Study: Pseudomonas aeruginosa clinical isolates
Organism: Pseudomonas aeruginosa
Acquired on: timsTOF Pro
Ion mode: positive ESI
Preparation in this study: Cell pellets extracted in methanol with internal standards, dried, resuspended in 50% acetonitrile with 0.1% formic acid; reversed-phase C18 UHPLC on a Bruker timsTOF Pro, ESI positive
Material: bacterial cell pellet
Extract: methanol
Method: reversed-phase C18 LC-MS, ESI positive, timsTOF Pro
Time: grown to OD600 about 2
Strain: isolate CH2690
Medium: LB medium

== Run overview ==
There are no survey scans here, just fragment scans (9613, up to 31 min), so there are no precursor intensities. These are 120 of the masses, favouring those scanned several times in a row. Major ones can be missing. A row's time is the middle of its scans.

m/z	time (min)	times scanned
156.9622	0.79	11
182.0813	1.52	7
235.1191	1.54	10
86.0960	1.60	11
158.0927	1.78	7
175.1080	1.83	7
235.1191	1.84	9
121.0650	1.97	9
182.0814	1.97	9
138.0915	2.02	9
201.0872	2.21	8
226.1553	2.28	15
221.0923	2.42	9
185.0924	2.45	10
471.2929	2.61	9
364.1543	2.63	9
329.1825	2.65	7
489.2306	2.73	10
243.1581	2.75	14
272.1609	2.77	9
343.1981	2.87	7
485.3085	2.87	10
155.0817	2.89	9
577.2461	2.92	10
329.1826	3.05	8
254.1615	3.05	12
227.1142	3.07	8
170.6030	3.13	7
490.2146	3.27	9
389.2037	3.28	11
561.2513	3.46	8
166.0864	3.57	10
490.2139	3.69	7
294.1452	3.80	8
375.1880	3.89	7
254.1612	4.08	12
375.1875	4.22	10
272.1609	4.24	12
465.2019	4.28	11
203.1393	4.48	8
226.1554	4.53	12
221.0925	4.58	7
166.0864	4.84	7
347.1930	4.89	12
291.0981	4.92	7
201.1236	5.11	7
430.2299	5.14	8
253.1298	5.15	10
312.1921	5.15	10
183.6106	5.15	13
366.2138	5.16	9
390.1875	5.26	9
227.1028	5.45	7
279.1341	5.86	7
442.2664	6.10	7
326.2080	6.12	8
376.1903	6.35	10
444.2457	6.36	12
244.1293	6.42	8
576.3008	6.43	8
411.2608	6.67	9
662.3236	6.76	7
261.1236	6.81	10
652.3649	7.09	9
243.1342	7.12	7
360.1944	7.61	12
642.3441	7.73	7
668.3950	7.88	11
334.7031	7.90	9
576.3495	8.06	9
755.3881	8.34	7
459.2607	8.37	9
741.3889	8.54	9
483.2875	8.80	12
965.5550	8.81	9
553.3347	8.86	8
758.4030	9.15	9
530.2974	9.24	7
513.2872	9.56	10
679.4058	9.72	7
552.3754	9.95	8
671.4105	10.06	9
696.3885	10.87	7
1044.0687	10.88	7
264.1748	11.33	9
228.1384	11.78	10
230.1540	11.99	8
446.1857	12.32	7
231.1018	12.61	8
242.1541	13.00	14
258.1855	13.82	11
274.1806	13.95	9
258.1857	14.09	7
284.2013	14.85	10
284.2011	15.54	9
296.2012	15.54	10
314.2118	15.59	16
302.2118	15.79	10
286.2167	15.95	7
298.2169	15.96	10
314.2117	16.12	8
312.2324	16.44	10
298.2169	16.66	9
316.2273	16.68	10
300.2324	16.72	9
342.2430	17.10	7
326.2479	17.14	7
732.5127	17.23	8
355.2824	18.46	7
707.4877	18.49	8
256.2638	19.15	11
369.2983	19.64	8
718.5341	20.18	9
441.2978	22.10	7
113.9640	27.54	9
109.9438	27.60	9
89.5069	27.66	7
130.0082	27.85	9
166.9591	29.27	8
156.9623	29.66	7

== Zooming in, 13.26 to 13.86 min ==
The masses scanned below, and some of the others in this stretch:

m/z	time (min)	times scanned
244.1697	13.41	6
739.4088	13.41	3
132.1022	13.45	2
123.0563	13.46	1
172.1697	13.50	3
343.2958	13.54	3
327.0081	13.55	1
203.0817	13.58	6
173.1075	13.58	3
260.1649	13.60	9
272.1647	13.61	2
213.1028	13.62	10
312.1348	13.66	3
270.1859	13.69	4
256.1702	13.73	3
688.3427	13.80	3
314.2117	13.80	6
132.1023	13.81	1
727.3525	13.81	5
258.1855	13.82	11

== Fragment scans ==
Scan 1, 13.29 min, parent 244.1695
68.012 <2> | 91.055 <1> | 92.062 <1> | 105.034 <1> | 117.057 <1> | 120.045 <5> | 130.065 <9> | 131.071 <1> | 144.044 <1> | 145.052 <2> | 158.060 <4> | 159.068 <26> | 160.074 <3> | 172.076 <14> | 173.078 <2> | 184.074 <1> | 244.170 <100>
C16H21NO, seen as [M+H]+; assigned to HHQ, CCCCCCCc1cc(=O)c2ccccc2[nH]1. (p = 0.96). Likely class: Quinolines and derivatives.
Fragment ions:
m/z 68.012 C3H2NO+
m/z 120.045 C7H6NO+
m/z 130.065 C9H8N+
m/z 144.044 C9H6NO+
m/z 158.060 C10H8NO+ (loss of C6H14)
m/z 159.068 C10H9NO+•
m/z 172.076 C11H10NO+ (loss of C5H12)
m/z 244.170 C16H22NO+ (precursor)
Ranked candidates for C16H21NO [M+H]+:
HHQ, CCCCCCCc1cc(=O)c2ccccc2[nH]1, p=96%
none of these, p=4%

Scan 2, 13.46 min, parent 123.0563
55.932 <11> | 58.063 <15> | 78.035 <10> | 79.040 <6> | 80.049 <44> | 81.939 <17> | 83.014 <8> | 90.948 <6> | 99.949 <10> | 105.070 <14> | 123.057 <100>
Neutral losses: CH3NO to 78.035. Low-mass fragments fit 80.049 C5H6N+. Formula: undetermined. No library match.

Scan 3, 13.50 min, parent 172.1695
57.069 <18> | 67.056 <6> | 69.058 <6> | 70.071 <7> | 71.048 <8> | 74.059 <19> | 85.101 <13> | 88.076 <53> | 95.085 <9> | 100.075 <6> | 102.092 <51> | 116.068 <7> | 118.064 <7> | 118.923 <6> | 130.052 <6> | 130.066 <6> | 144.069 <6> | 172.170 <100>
Likely formula C10H21NO ([M+H]+, ion C10H22NO+). (p = 0.85).
Fragment ions:
m/z 71.048 C4H7O+
m/z 74.059 C3H8NO+ (loss of C7H14)
m/z 85.101 C6H13+ (loss of C4H9NO)
m/z 88.076 C4H10NO+ (loss of C6H12)
m/z 95.085 C7H11+
m/z 100.075 C5H10NO+ (loss of C5H12)
m/z 102.092 C5H12NO+ (loss of C5H10)
m/z 172.170 C10H22NO+ (precursor)
Ranked candidates for C10H21NO [M+H]+:
Decanamide, CCCCCCCCCC(N)=O, p=38%
none of these, p=62%

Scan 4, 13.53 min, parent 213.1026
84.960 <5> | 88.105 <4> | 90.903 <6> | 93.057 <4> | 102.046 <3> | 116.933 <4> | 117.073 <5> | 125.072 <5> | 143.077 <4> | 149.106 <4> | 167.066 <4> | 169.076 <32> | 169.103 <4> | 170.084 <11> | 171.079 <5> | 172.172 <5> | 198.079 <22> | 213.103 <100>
Likely formula C13H12N2O ([M+H]+, ion C13H13N2O+). (p = 0.89).
Fragment ions:
m/z 93.057 C6H7N+•
m/z 102.046 C8H6+•
m/z 125.072 C6H9N2O+ (loss of C7H4)
m/z 169.076 C11H9N2+ (loss of C2H4O)
m/z 170.084 C11H10N2+•
m/z 198.079 C12H10N2O+•
m/z 213.103 C13H13N2O+ (precursor)
Ranked candidates for C13H12N2O [M+H]+:
Harmine, COc1ccc2c(c1)[nH]c1c(C)nccc12, p=43%
6-Methoxyharman, COc1ccc2[nH]c3c(C)nccc3c2c1, p=10%
none of these, p=47%

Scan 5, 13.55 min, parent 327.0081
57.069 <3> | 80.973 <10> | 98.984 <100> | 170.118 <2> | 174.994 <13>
Composition C9H19Cl3O4P+; not identified further.

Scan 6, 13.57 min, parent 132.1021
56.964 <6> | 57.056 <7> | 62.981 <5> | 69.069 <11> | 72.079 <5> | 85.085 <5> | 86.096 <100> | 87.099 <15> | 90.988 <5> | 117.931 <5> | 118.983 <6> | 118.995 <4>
Tentatively Leucine, CC(C)CC(N)C(=O)O or a related isomer (C6H13NO2, [M+H]+). A better scan would help confirm this. (p = 0.52).
Fragment ions:
m/z 86.096 C5H12N+ (loss of CH2O2)

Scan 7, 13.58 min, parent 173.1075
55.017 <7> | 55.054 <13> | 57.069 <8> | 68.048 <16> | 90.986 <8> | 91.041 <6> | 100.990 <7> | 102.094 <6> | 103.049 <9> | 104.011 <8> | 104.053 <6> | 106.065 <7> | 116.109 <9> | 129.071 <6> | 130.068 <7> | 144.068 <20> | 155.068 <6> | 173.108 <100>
Best ion formula, uncertain: C11H13N2+.

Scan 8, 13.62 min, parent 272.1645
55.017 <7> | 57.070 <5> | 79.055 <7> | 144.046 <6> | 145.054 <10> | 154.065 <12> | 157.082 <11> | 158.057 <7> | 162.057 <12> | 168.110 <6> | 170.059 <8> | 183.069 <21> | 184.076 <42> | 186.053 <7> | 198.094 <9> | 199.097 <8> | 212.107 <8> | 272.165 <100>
Formula candidates: C17H22NO2+, score 0.70. Top candidate: [M+H]+ of C17H21NO2. Under C17H22NO2+: assigned product ions: 212.107 C14H14NO+, 184.076 C12H10NO+, 154.065 C11H8N+, 79.055 C6H7+, 57.070 C4H9+, 55.017 C3H3O+. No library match.

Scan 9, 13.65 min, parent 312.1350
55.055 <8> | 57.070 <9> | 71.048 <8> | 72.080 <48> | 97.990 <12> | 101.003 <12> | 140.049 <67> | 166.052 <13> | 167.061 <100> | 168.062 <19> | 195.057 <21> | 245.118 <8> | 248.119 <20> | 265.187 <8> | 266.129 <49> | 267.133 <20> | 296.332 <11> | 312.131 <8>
[M+H]+ of C17H17N3O3; best candidate, uncertain: CC(C)C(NC(=O)c1cc2c(cn1)[nH]c1ccccc12)C(=O)O. (p = 0.50).
Fragment ions:
m/z 55.055 C4H7+
m/z 57.070 C4H9+
m/z 71.048 C4H7O+
m/z 72.080 C4H10N+
m/z 140.049 C10H6N+
m/z 166.052 C11H6N2+•
m/z 167.061 C11H7N2+
m/z 245.118 C15H17O3+ (loss of C2HN3)
m/z 248.119 C16H14N3+ (loss of CH2O2 + H2O)
m/z 266.129 C16H16N3O+ (loss of CH2O2)
m/z 312.131 C17H18N3O3+ (precursor)
Ranked candidates for C17H17N3O3 [M+H]+:
CC(C)C(NC(=O)c1cc2c(cn1)[nH]c1ccccc12)C(=O)O, p=50%
none of these, p=50%

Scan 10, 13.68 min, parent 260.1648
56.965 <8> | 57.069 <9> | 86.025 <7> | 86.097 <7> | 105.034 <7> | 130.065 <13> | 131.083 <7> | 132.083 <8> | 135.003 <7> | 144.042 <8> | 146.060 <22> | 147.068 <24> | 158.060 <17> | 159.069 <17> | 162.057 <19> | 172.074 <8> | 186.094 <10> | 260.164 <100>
Likely formula C16H21NO2 ([M+H]+, ion C16H22NO2+).

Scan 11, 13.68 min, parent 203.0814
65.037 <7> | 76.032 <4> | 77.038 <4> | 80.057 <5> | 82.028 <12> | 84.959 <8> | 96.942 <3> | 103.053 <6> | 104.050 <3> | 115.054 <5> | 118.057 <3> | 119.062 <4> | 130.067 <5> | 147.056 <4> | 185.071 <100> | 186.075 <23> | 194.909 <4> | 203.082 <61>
Likely Vasicinone, O=c1c2ccccc2nc2n1CCC2O (C11H10N2O2, [M+H]+). A better scan would help confirm this. (p = 0.81).
Fragment ions:
m/z 82.028 C4H4NO+
m/z 115.054 C9H7+ (loss of C2H4N2O2)
m/z 147.056 C8H7N2O+ (loss of C3H4O)
m/z 185.071 C11H9N2O+ (loss of H2O)
m/z 203.082 C11H11N2O2+ (precursor)
Ranked candidates for C11H10N2O2 [M+H]+:
Vasicinone, O=c1c2ccccc2nc2n1CCC2O, p=81%
none of these, p=19%

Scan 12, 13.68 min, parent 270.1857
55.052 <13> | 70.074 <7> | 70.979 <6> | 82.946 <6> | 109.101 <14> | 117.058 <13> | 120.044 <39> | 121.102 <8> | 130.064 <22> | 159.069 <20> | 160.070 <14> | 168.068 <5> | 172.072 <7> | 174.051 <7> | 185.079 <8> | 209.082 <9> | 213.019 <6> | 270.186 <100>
Best ion formula, uncertain: C18H24NO+. (p = 0.88).
Fragment ions:
m/z 109.101 C8H13+
m/z 117.058 C8H7N+•
m/z 120.044 C7H6NO+
m/z 121.102 C9H13+
m/z 130.064 C9H8N+
m/z 159.069 C10H9NO+•
m/z 270.186 C18H24NO+ (precursor)
Ranked candidates for C18H23NO [M+H]+:
3-methyl-2-[(E)-oct-2-enyl]-1H-quinolin-4-one, CCCCCC=CCc1[nH]c2ccccc2c(=O)c1C, p=12%
O=c1[nH]c2ccccc2cc1CCCC1CCCCC1 (in silico), p=3%
none of these, p=85%

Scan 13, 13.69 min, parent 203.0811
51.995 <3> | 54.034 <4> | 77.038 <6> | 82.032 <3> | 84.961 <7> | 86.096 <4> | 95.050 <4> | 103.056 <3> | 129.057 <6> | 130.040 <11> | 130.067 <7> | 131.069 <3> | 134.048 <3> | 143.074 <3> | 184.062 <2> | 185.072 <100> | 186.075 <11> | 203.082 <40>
Likely Vasicinone, O=c1c2ccccc2nc2n1CCC2O (C11H10N2O2, [M+H]+). A better scan would help confirm this. (p = 0.81).
Fragment ions:
m/z 77.038 C6H5+ phenyl
m/z 130.040 C9H6O+•
m/z 185.072 C11H9N2O+ (loss of H2O)
m/z 203.082 C11H11N2O2+ (precursor)
Ranked candidates for C11H10N2O2 [M+H]+:
Vasicinone, O=c1c2ccccc2nc2n1CCC2O, p=81%
none of these, p=19%

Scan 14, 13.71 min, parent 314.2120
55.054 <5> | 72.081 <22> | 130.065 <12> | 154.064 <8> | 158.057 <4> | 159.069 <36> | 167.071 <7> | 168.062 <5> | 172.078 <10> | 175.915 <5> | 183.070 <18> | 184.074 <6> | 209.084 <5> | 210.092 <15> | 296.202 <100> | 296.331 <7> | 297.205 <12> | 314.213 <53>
Likely formula C20H27NO2 ([M+H]+, ion C20H28NO2+). A better scan would help confirm this. (p = 0.74).
Fragment ions:
m/z 55.054 C4H7+
m/z 72.081 C4H10N+
m/z 130.065 C9H8N+
m/z 159.069 C10H9NO+•
m/z 296.202 C20H26NO+ (loss of H2O)
m/z 314.213 C20H28NO2+ (precursor)
Ranked candidates for C20H27NO2 [M+H]+:
Oxilorphan, Oc1ccc2c(c1)C13CCCCC1(O)C(C2)N(CC1CC1)CC3, p=20%
3-(3-hydroxyundec-4-enyl)-1H-quinolin-4-one, CCCCCCC=CC(O)CCc1c[nH]c2ccccc2c1=O, p=10%
Kobusine, C=C1C2CC3C4N5CC6(C)CCCC47C6C5CC3(C1O)C7C2O, p=6%
none of these, p=64%

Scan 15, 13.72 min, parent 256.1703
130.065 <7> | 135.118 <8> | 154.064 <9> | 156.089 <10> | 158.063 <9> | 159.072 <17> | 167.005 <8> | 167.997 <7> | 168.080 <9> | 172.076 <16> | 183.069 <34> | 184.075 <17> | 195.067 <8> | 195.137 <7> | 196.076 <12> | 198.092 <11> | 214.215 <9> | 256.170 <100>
Low-mass fragments fit 135.118 C10H15+, 130.065 C9H8N+. Formula: undetermined. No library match.

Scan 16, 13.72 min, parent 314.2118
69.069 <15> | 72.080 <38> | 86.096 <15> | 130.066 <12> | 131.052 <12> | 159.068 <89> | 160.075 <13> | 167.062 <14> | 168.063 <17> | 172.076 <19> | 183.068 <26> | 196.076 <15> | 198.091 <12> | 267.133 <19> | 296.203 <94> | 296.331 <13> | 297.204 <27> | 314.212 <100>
Composition C20H28NO2+; not identified further. A better scan would help confirm this.

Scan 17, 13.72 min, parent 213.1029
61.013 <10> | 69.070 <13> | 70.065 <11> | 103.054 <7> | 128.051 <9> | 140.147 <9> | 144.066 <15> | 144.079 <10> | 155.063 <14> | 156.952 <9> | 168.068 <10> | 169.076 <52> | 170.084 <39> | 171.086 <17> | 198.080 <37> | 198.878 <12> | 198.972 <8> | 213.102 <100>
Likely formula C13H12N2O ([M+H]+, ion C13H13N2O+). A better scan would help confirm this. (p = 0.86).
Fragment ions:
m/z 69.070 C5H9+
m/z 70.065 C4H8N+
m/z 103.054 C8H7+
m/z 168.068 C11H8N2+•
m/z 169.076 C11H9N2+ (loss of C2H4O)
m/z 170.084 C11H10N2+•
m/z 198.080 C12H10N2O+•
m/z 213.102 C13H13N2O+ (precursor)
Ranked candidates for C13H12N2O [M+H]+:
Harmine, COc1ccc2c(c1)[nH]c1c(C)nccc12, p=35%
6-Methoxyharman, COc1ccc2[nH]c3c(C)nccc3c2c1, p=11%
7-methoxy-1-methyl-2H-pyrido[3,4-b]indole, COc1ccc2c3cc[nH]c(C)c-3nc2c1, p=3%
none of these, p=51%

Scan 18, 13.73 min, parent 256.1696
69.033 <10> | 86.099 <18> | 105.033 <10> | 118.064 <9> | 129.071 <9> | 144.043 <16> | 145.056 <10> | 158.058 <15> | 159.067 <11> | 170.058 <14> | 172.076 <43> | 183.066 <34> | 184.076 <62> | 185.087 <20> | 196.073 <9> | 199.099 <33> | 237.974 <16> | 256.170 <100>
Low-mass fragments fit 129.071 C10H9+. Formula: undetermined. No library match.

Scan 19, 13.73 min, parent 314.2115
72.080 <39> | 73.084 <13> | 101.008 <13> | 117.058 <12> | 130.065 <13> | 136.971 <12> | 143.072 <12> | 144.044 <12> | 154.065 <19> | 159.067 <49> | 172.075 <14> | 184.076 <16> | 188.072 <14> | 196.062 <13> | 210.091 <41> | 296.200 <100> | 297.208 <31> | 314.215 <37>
Likely formula C20H27NO2 ([M+H]+, ion C20H28NO2+). (p = 0.90). Likely class: Quinolines and derivatives.
Fragment ions:
m/z 72.080 C4H10N+
m/z 117.058 C8H7N+•
m/z 130.065 C9H8N+
m/z 144.044 C9H6NO+
m/z 154.065 C11H8N+
m/z 159.067 C10H9NO+•
m/z 172.075 C11H10NO+
m/z 184.076 C12H10NO+
m/z 188.072 C11H10NO2+
m/z 296.200 C20H26NO+ (loss of H2O)
m/z 297.208 C20H27NO+•
m/z 314.215 C20H28NO2+ (precursor)

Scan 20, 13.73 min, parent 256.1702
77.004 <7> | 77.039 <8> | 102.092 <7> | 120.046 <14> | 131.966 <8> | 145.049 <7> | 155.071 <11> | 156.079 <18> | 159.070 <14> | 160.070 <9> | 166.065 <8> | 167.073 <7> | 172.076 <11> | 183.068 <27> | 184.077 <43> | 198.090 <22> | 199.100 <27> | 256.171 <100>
Low-mass fragments fit 77.039 C6H5+. Formula: undetermined. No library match.

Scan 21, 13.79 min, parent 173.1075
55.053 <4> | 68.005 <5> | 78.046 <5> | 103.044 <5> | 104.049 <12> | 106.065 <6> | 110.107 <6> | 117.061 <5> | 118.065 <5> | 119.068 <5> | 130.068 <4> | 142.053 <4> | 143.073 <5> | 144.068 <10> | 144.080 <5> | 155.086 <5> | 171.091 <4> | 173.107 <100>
Composition C11H13N2+; not identified further.

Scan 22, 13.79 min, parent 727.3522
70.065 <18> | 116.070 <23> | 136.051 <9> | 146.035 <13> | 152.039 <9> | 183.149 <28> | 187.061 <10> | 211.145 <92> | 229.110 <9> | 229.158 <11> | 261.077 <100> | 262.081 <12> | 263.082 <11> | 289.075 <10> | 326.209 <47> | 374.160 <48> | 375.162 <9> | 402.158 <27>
Low-mass fragments fit 116.070 C5H10NO2+, 70.065 C4H8N+. Formula: undetermined. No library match.

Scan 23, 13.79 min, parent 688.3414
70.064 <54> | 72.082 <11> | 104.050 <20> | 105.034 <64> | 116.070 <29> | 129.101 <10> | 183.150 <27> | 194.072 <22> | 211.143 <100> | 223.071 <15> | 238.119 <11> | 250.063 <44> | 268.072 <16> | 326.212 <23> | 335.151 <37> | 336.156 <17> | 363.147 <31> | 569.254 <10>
Low-mass fragments fit 116.070 C5H10NO2+, 104.050 C7H6N+. Formula: undetermined. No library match.

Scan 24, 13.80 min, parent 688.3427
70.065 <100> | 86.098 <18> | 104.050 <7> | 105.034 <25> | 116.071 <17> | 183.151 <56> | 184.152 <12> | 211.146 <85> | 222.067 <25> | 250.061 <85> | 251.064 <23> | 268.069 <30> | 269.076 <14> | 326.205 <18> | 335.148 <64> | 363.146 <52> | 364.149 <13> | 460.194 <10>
Low-mass fragments fit 70.065 C4H8N+. Formula: undetermined. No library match.

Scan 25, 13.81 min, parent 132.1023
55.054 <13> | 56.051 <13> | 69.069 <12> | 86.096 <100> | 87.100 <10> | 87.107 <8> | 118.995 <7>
Tentatively Leucine, CC(C)CC(N)C(=O)O or a related isomer (C6H13NO2, [M+H]+). (p = 0.63). Likely class: Carboxylic acids and derivatives. A better scan would help confirm this.
Fragment ions:
m/z 55.054 C4H7+ (loss of C2H7NO2)
m/z 86.096 C5H12N+ (loss of CH2O2)

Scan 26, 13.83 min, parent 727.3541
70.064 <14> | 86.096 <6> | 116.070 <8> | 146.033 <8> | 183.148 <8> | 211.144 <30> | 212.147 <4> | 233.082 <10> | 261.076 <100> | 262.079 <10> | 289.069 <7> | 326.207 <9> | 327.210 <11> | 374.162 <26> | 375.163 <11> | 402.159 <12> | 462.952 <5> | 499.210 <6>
Low-mass fragments fit 116.070 C5H10NO2+, 86.096 C5H12N+. Formula: undetermined. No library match.

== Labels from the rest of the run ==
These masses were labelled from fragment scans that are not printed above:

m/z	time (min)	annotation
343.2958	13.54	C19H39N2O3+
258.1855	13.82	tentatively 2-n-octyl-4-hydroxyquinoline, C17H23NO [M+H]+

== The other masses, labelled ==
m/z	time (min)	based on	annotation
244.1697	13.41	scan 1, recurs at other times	HHQ, C16H21NO [M+H]+ (perhaps background, or a peak's tail)
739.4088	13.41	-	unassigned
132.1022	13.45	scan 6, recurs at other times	tentatively Leucine or an isomer, C6H13NO2 [M+H]+ (perhaps background, or a peak's tail)
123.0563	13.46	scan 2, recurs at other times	unassigned (perhaps background, or a peak's tail)
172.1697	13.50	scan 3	probably C10H21NO [M+H]+
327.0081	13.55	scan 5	probably C9H19Cl3O4P+
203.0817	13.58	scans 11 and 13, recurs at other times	likely Vasicinone, C11H10N2O2 [M+H]+ (perhaps background, or a peak's tail)
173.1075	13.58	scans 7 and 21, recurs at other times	tentatively C11H13N2+ (perhaps background, or a peak's tail)
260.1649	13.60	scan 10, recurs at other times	probably C16H21NO2 [M+H]+ (perhaps background, or a peak's tail)
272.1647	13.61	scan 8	unassigned
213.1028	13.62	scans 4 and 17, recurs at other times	probably C13H12N2O [M+H]+ (perhaps background, or a peak's tail)
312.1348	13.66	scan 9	tentatively CC(C)C(NC(=O)c1cc2c(cn1)[nH]c1ccccc12)C(=O)O, C17H17N3O3 [M+H]+
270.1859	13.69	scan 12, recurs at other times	tentatively C18H24NO+ (perhaps background, or a peak's tail)
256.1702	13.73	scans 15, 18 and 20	unassigned
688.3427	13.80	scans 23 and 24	unassigned
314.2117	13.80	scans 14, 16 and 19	probably C20H27NO2 [M+H]+
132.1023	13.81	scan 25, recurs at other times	tentatively Leucine or an isomer, C6H13NO2 [M+H]+ (perhaps background, or a peak's tail)
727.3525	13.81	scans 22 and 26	unassigned